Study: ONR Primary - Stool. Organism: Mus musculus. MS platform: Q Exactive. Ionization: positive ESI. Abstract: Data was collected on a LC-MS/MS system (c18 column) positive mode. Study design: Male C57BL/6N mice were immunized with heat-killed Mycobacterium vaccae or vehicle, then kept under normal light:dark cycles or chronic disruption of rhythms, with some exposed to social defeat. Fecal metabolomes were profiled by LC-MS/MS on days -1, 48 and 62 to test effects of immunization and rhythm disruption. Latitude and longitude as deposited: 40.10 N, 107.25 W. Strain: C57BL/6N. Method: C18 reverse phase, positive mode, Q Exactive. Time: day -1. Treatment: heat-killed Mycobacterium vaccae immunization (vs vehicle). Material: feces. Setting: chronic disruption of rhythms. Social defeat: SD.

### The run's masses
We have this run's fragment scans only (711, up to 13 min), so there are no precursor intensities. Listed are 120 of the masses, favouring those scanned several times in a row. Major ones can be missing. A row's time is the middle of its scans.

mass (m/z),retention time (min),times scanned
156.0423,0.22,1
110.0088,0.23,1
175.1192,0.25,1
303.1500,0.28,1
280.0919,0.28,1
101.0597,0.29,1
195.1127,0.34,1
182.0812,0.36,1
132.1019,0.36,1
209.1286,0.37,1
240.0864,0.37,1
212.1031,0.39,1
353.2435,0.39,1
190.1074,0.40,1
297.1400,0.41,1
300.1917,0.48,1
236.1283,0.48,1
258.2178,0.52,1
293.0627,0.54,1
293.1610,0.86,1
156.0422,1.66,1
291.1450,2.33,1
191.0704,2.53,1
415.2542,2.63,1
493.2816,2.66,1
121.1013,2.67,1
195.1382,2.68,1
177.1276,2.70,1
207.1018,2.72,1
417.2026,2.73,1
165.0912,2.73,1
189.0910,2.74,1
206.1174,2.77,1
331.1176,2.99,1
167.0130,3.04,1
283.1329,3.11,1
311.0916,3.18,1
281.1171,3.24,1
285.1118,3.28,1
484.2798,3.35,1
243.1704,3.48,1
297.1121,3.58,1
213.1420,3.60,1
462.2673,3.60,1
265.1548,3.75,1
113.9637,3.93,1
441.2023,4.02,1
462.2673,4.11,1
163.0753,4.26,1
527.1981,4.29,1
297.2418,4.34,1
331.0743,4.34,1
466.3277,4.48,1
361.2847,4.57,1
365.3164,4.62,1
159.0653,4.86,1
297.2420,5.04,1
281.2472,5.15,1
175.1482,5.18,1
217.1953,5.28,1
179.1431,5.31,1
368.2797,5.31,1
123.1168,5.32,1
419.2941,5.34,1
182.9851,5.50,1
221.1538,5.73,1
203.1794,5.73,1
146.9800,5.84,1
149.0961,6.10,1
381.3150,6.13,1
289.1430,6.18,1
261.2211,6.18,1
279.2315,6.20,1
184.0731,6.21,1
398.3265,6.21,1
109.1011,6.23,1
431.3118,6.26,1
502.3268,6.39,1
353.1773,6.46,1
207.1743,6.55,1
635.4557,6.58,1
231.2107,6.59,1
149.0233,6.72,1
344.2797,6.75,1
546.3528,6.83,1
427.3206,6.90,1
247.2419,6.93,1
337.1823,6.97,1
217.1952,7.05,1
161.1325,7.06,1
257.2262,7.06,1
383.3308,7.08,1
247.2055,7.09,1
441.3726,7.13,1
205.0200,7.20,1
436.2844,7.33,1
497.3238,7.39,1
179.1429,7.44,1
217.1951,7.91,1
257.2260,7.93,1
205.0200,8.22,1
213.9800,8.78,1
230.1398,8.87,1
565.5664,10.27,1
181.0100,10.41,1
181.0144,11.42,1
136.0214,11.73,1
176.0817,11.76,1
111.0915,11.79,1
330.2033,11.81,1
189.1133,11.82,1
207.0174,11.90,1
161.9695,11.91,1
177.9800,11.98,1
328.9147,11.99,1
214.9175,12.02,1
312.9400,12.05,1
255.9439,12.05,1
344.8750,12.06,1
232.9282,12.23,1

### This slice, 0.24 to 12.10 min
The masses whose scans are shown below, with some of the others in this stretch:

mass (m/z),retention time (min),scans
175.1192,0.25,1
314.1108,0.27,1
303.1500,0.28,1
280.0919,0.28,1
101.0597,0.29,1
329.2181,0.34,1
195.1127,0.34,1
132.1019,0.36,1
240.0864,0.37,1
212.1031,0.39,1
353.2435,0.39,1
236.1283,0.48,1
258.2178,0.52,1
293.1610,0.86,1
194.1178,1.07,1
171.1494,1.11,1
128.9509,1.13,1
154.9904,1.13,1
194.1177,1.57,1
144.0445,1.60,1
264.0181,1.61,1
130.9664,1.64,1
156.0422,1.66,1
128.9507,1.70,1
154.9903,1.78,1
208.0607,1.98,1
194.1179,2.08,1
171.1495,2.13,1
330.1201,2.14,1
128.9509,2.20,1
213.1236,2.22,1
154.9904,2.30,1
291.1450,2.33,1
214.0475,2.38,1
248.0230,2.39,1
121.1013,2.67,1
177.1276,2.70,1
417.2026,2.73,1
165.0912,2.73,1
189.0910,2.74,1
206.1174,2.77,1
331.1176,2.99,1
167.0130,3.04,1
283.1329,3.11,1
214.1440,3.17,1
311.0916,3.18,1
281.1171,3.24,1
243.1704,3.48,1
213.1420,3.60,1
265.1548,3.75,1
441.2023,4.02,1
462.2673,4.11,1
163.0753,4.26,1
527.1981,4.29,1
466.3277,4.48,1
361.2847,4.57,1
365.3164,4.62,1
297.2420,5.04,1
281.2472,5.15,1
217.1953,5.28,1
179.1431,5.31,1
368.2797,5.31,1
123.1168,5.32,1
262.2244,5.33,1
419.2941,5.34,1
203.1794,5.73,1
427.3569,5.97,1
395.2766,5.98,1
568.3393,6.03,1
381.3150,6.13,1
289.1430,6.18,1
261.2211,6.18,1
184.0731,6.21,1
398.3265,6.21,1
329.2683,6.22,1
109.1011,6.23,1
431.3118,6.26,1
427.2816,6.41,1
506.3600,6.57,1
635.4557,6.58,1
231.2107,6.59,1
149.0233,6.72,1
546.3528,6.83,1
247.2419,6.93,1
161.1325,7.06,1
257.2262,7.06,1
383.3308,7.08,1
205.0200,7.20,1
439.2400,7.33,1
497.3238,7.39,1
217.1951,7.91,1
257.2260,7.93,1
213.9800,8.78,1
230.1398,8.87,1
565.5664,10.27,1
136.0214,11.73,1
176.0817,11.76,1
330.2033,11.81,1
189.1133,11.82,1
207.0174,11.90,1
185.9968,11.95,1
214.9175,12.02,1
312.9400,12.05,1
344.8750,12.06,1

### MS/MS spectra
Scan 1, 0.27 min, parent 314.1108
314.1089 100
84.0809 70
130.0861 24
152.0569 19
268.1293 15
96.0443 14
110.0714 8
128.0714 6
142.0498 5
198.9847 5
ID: Low-mass fragments fit 142.0498 C6H8NO3+, 130.0861 C6H12NO2+, 110.0714 C5H8N3+, 96.0443 C5H6NO+, 84.0809 C5H10N+. Commonly read as 84.0809 (lysine or pipecolate immonium), though other structures fit. No formula scored well. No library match.

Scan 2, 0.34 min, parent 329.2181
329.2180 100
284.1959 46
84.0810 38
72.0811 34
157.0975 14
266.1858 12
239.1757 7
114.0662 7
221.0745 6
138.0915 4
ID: Ion formula C15H29N4O4+; adduct and structure open. (p = 0.97). Likely class: Carboxylic acids and derivatives.
Candidates for C15H28N4O4 [M+H]+, with the chance of each: 0.14 NC(CCCCN=CCC=NCCCCC(N)C(=O)O)C(=O)O (in silico); 0.09 NC(CCCCN1C=CN(CCCCC(N)C(=O)O)C1)C(=O)O; 0.05 CC(C=NCCCCC(N)C(=O)O)=NCCCCC(N)C(=O)O (in silico); 0.72 none of these
Annotated peaks: 72.0811 C4H10N+; 84.0810 C5H10N+; 114.0662 C4H8N3O+; 138.0915 C8H12NO+ (loss of C7H17N3O3); 157.0975 C7H13N2O2+ (loss of C8H16N2O2); 239.1757 C13H23N2O2+ (loss of C2H6N2O2); 266.1858 C14H24N3O2+ (loss of CH5NO2); 329.2180 precursor

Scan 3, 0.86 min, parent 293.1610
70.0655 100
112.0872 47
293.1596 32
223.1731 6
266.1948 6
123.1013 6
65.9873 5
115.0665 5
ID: C14H21N4O3+; most likely C14H20N4O3 as [M+H]+. No structure assigned. A better scan would help confirm this. (p = 0.71).
Annotated peaks: 70.0655 C4H8N+; 112.0872 C5H10N3+ (loss of C9H11NO3); 293.1596 precursor

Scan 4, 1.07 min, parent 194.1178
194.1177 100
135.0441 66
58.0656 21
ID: [M]+ of C11H16NO2; best candidate, uncertain: (4-carboxyphenyl)methyl-trimethylazanium, C[N+](C)(C)Cc1ccc(C(=O)O)cc1. (p = 0.58).
Candidates for C11H16NO2 [M]+, with the chance of each: 0.58 (4-carboxyphenyl)methyl-trimethylazanium, C[N+](C)(C)Cc1ccc(C(=O)O)cc1; 0.06 (3-carboxyphenyl)methyl-trimethylazanium, C[N+](C)(C)Cc1cccc(C(=O)O)c1; 0.36 none of these
Annotated peaks: 58.0656 C3H8N+ (loss of C8H8O2); 135.0441 C8H7O2+ (loss of C3H9N); 194.1177 precursor

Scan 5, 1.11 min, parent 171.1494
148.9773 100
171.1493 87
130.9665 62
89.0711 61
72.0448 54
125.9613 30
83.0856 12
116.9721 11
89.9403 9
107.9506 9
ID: Best ion formula, uncertain: C9H19N2O+.

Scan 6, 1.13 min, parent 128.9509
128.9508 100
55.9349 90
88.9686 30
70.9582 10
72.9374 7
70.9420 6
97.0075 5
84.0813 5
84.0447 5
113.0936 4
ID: Reads as inorganic or metal-containing ion. (p = 0.80)

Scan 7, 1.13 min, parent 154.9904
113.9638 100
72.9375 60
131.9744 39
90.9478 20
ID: Reads as inorganic or metal-containing ion. (p = 0.80)

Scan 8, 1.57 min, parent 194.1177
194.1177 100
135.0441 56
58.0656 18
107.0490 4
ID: [M]+ of C11H16NO2; best candidate, uncertain: (4-carboxyphenyl)methyl-trimethylazanium, C[N+](C)(C)Cc1ccc(C(=O)O)cc1. (p = 0.58).
Candidates for C11H16NO2 [M]+, with the chance of each: 0.58 (4-carboxyphenyl)methyl-trimethylazanium, C[N+](C)(C)Cc1ccc(C(=O)O)cc1; 0.06 (3-carboxyphenyl)methyl-trimethylazanium, C[N+](C)(C)Cc1cccc(C(=O)O)c1; 0.36 none of these
Annotated peaks: 58.0656 C3H8N+ (loss of C8H8O2); 107.0490 C7H7O+ (loss of C4H9NO); 135.0441 C8H7O2+ (loss of C3H9N); 194.1177 precursor

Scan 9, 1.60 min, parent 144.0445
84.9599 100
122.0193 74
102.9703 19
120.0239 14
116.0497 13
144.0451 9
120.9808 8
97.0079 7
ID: Best ion formula, uncertain: C9H6NO+. A better scan would help confirm this. Some main peaks are unassigned, so the spectrum may be mixed.

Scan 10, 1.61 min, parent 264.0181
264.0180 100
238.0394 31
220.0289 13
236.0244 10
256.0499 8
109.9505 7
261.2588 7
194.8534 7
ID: Reads as metal adduct ion. (p = 0.68)

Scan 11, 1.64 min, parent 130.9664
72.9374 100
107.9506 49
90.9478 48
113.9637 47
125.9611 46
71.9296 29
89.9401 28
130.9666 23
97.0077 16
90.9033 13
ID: Reads as inorganic or metal-containing ion. (p = 0.80)

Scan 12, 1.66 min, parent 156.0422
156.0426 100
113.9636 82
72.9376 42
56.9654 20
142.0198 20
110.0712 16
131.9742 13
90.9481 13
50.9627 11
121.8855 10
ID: Best ion formula, uncertain: C8H7NNaO+. This ion alone may not settle the call. Some main peaks are unassigned, so the spectrum may be mixed.

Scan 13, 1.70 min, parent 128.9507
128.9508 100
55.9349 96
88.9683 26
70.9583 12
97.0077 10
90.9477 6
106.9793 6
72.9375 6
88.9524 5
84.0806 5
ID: Reads as inorganic or metal-containing ion. (p = 0.80)

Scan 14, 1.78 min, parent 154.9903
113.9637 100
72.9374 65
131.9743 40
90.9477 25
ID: Reads as inorganic or metal-containing ion. (p = 0.80)

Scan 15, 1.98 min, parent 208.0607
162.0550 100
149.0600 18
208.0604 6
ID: Best ion formula, uncertain: C10H10NO4+. (p = 0.88).
Annotated peaks: 149.0600 C9H9O2+ (loss of CHNO2); 162.0550 C9H8NO2+ (loss of CH2O2); 208.0604 precursor

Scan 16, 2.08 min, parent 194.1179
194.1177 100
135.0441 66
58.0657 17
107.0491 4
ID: [M]+ of C11H16NO2; best candidate, uncertain: (4-carboxyphenyl)methyl-trimethylazanium, C[N+](C)(C)Cc1ccc(C(=O)O)cc1. (p = 0.58).
Candidates for C11H16NO2 [M]+, with the chance of each: 0.58 (4-carboxyphenyl)methyl-trimethylazanium, C[N+](C)(C)Cc1ccc(C(=O)O)cc1; 0.06 (3-carboxyphenyl)methyl-trimethylazanium, C[N+](C)(C)Cc1cccc(C(=O)O)c1; 0.36 none of these
Annotated peaks: 58.0657 C3H8N+ (loss of C8H8O2); 107.0491 C7H7O+ (loss of C4H9NO); 135.0441 C8H7O2+ (loss of C3H9N); 194.1177 precursor

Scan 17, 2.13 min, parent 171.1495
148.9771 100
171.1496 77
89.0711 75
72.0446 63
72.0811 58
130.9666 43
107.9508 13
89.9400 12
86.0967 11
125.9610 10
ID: Best ion formula, uncertain: C9H19N2O+. (p = 0.86).
Annotated peaks: 72.0446 C3H6NO+ (loss of C6H13N); 72.0811 C4H10N+ (loss of C5H9NO); 86.0967 C5H12N+ (loss of C4H7NO); 89.0711 C3H9N2O+ (loss of C6H10); 171.1496 precursor

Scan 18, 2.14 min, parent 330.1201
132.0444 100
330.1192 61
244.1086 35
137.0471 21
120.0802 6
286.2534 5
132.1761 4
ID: Low-mass fragments fit 120.0802 C8H10N+. No formula scored well. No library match.

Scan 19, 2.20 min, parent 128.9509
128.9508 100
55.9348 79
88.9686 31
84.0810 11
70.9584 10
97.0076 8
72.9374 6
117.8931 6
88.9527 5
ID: Reads as inorganic or metal-containing ion. (p = 0.80)

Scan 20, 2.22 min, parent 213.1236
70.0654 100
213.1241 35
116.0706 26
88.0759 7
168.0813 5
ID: Tentatively Pro-Pro, O=C(O)C1CCCN1C(=O)C1CCCN1 or a related isomer (C10H16N2O3, [M+H]+). (p = 0.61).
Annotated peaks: 70.0654 C4H8N+ (loss of C6H9NO3); 88.0759 C4H10NO+ (loss of C6H7NO2); 116.0706 C5H10NO2+ (loss of C5H7NO); 213.1241 precursor

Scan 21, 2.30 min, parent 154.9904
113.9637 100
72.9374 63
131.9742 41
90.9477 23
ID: Reads as inorganic or metal-containing ion. (p = 0.80)

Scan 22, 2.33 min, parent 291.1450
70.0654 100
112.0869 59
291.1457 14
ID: Best ion formula, uncertain: C14H19N4O3+. A better scan would help confirm this. (p = 0.70).
Annotated peaks: 70.0654 C4H8N+; 112.0869 C5H10N3+ (loss of C9H9NO3); 291.1457 precursor

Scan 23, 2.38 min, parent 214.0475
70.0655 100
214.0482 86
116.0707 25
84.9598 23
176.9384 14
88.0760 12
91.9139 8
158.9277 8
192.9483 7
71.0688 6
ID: Best ion formula, uncertain: C10H9NNaO3+. This ion alone may not settle the call.

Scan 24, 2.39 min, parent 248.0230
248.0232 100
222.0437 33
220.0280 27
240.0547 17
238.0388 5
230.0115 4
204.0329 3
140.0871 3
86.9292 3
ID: Likely calcium adduct ion: CaC10H10NO4+. (p = 0.82)

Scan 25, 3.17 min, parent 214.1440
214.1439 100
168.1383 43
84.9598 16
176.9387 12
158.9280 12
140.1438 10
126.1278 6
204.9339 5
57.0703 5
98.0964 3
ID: C11H20NO3+; most likely C11H19NO3 as [M+H]+. No structure assigned. (p = 0.80).
Candidates for C11H19NO3 [M+H]+, with the chance of each: 0.17 4-methyl-2-[[(Z)-4-oxopent-2-en-2-yl]amino]pentanoic acid, CC(=O)C=C(C)NC(CC(C)C)C(=O)O; 0.03 CCC(C)C(NC(C)=CC(C)=O)C(=O)O (in silico); 0.80 none of these
Annotated peaks: 57.0703 C4H9+ (loss of C7H11NO3); 98.0964 C6H12N+ (loss of C5H8O3); 126.1278 C8H16N+ (loss of C3H4O3); 140.1438 C9H18N+ (loss of C2H2O3); 168.1383 C10H18NO+ (loss of CH2O2); 214.1439 precursor

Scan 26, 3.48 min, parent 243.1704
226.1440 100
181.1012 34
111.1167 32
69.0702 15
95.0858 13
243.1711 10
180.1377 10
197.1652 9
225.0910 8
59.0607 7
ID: Best ion formula, uncertain: C12H23N2O3+. (p = 0.87).
Annotated peaks: 59.0607 C2H7N2+ (loss of C10H16O3); 69.0702 C5H9+ (loss of C7H14N2O3); 95.0858 C7H11+ (loss of C5H12N2O3); 111.1167 C8H15+ (loss of C4H8N2O3); 180.1377 C11H18NO+ (loss of CH5NO2); 197.1652 C11H21N2O+ (loss of CH2O2); 226.1440 C12H20NO3+ (loss of NH3); 243.1711 precursor

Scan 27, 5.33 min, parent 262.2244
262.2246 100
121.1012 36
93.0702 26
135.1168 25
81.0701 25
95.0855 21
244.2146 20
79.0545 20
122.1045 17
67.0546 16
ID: Ion formula C18H29O+; adduct and structure open. What was isolated is the M+1 isotope of that ion. (p = 0.96)

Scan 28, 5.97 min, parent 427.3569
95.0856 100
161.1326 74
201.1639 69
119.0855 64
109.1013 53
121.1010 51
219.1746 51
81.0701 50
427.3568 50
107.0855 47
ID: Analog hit: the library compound | CC(=CCCC(C)C1CCC2(C)C3=CCC4C(C)(C)C(=O)CCC4(C)C3CCC12C)C(=O)O | [M+H]+ | delta -27.9949 | -CO. Ion C29H47O2+, neutral C29H46O2. The formula is firmer than the structure.
Annotated peaks: 81.0701 C6H9+; 95.0856 C7H11+; 107.0855 C8H11+; 109.1013 C8H13+; 119.0855 C9H11+; 121.1010 C9H13+; 161.1326 C12H17+; 201.1639 C15H21+; 219.1746 C15H23O+; 427.3568 precursor

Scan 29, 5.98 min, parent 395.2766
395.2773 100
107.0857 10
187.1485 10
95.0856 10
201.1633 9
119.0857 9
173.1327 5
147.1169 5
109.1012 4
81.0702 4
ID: Low-mass fragments fit 173.1327 C13H17+, 147.1169 C11H15+, 119.0857 C9H11+, 109.1012 C8H13+, 107.0857 C8H11+, 95.0856 C7H11+, 81.0702 C6H9+. Candidate ion formulas, none certain: C27H39S+, score 0.47. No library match.

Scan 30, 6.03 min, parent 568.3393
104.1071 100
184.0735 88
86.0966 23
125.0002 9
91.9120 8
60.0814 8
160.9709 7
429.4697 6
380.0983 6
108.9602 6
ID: LPC 22:6, C30H50NO7P, [M+H]+; lysophosphatidylcholine by its class-specific fragments. Double-bond position and branching are not determined.
Annotated peaks: 60.0814 C3H10N+; 86.0966 C5H12N+; 104.1071 C5H14NO+; 125.0002 C2H6O4P+; 184.0735 C5H15NO4P+

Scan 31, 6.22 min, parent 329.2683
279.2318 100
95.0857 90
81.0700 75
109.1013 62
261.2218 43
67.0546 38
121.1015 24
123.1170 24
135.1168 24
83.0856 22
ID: C19H37O4+; most likely C19H36O4 as [M+H]+. No structure assigned. (p = 0.85).
Annotated peaks: 67.0546 C5H7+; 81.0700 C6H9+; 83.0856 C6H11+; 95.0857 C7H11+; 109.1013 C8H13+; 121.1015 C9H13+; 123.1170 C9H15+; 135.1168 C10H15+; 261.2218 C18H29O+; 279.2318 C18H31O2+

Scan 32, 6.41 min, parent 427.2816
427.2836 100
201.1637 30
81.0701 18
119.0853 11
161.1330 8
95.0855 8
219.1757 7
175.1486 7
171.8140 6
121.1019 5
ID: [M+Na]+ of C25H40O4: methyl (3alpha)-3-hydroxy-12-oxocholan-24-oate, COC(=O)CCC(C)C1CCC2C3CCC4CC(O)CCC4(C)C3CC(=O)C12C, or an isomer much like it. (p = 0.90). Likely class: Steroids and steroid derivatives. This ion alone may not settle the call.
Annotated peaks: 81.0701 C6H9+; 95.0855 C7H11+; 119.0853 C9H11+; 121.1019 C9H13+; 161.1330 C12H17+; 175.1486 C13H19+; 201.1637 C15H21+; 427.2836 precursor

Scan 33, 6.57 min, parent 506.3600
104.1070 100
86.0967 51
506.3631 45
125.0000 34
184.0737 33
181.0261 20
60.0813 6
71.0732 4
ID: C26H53NO6P+; most likely C26H52NO6P as [M+H]+. No structure assigned. (p = 0.93).
Annotated peaks: 60.0813 C3H10N+; 86.0967 C5H12N+; 104.1070 C5H14NO+; 125.0000 C2H6O4P+; 181.0261 C5H10O5P+; 184.0737 C5H15NO4P+; 506.3631 precursor

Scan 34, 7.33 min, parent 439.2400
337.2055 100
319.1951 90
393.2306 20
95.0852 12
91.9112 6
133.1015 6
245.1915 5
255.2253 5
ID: Low-mass fragments fit 133.1015 C10H13+, 95.0852 C7H11+. Candidate ion formulas, none certain: C26H32FN2O3+, score 0.16. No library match.

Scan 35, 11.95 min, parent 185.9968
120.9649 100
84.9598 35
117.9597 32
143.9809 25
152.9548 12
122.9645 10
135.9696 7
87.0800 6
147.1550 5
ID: Reads as inorganic or metal-containing ion. (p = 0.80)

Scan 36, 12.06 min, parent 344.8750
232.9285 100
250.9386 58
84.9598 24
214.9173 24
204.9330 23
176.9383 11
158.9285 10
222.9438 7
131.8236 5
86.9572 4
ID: Reads as inorganic or metal-containing ion. (p = 0.80)

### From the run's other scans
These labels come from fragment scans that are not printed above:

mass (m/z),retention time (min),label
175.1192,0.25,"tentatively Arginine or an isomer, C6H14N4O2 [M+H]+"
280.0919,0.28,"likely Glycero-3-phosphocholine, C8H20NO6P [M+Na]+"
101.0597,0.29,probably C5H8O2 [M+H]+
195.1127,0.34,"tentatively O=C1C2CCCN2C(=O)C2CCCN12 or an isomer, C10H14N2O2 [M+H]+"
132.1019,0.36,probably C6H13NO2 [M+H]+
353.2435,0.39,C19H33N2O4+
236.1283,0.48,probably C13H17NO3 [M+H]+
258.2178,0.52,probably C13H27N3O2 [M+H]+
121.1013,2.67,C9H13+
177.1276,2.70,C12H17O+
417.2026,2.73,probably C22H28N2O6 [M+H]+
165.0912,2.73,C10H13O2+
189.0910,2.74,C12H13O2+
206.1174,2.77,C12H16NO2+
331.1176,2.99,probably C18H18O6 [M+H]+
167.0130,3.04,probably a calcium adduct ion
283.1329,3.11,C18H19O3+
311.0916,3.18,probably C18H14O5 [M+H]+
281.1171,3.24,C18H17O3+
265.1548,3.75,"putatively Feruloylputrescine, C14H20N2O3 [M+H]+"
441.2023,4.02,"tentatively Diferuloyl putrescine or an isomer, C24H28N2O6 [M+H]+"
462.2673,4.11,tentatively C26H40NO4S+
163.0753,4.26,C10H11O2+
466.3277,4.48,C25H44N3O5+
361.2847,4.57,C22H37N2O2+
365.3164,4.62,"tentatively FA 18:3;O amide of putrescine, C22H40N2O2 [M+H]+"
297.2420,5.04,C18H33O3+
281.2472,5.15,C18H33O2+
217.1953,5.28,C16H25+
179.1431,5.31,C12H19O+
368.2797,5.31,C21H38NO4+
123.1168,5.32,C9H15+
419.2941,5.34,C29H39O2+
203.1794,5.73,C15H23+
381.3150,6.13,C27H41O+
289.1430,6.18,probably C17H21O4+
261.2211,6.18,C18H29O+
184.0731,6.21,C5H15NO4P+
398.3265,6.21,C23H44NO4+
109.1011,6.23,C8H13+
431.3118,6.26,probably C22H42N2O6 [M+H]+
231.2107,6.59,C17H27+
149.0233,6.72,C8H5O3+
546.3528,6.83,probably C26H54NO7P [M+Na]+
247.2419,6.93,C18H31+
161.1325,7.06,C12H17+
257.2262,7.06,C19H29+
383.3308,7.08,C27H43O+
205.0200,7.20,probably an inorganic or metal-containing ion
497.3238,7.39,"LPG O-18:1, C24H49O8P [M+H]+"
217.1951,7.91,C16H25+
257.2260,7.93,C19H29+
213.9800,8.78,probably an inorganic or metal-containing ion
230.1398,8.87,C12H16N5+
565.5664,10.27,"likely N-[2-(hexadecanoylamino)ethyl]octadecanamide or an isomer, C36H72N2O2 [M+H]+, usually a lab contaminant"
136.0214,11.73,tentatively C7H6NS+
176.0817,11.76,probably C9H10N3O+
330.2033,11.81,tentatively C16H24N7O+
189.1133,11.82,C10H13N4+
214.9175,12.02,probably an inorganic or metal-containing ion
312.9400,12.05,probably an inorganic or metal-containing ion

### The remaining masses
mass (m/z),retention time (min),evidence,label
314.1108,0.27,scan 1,not assigned
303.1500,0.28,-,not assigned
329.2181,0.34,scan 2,C15H29N4O4+
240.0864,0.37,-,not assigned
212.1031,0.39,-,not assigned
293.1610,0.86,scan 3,probably C14H20N4O3 [M+H]+
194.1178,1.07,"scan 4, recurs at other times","tentatively (4-carboxyphenyl)methyl-trimethylazanium, C11H16NO2 [M]+, usually a lab contaminant (perhaps background, or a peak's tail)"
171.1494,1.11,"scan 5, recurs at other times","tentatively C9H19N2O+ (perhaps background, or a peak's tail)"
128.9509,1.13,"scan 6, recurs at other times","probably an inorganic or metal-containing ion (perhaps background, or a peak's tail)"
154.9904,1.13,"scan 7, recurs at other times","probably an inorganic or metal-containing ion (perhaps background, or a peak's tail)"
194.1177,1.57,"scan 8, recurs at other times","tentatively (4-carboxyphenyl)methyl-trimethylazanium, C11H16NO2 [M]+, usually a lab contaminant (perhaps background, or a peak's tail)"
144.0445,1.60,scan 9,tentatively C9H6NO+ (the spectrum may be mixed)
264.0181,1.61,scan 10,probably a metal adduct ion
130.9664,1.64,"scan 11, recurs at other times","probably an inorganic or metal-containing ion (perhaps background, or a peak's tail)"
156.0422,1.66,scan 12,tentatively C8H7NNaO+ (the spectrum may be mixed)
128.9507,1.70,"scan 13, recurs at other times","probably an inorganic or metal-containing ion (perhaps background, or a peak's tail)"
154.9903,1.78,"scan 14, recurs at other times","probably an inorganic or metal-containing ion (perhaps background, or a peak's tail)"
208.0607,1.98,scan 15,tentatively C10H10NO4+
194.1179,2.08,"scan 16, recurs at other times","tentatively (4-carboxyphenyl)methyl-trimethylazanium, C11H16NO2 [M]+, usually a lab contaminant (perhaps background, or a peak's tail)"
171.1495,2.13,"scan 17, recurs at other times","tentatively C9H19N2O+ (perhaps background, or a peak's tail)"
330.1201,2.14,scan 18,not assigned
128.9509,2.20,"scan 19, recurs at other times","probably an inorganic or metal-containing ion (perhaps background, or a peak's tail)"
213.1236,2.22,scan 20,"tentatively Pro-Pro or an isomer, C10H16N2O3 [M+H]+"
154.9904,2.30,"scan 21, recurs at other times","probably an inorganic or metal-containing ion (perhaps background, or a peak's tail)"
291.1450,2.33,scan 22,tentatively C14H19N4O3+
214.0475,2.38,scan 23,tentatively C10H9NNaO3+
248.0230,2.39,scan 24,probably a calcium adduct ion
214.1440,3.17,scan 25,probably C11H19NO3 [M+H]+
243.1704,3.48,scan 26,tentatively C12H23N2O3+
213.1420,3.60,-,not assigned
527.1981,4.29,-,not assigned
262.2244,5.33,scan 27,perhaps an isotope peak of C18H29O+
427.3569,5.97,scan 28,probably C29H46O2 [M+H]+
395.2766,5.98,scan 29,not assigned
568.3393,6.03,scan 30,"LPC 22:6, C30H50NO7P [M+H]+"
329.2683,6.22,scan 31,probably C19H36O4 [M+H]+
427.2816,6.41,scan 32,"likely methyl (3alpha)-3-hydroxy-12-oxocholan-24-oate or an isomer, C25H40O4 [M+Na]+"
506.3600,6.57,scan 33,probably C26H52NO6P [M+H]+
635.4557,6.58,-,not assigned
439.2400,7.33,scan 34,not assigned
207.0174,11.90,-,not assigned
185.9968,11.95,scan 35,probably an inorganic or metal-containing ion
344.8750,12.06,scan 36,probably an inorganic or metal-containing ion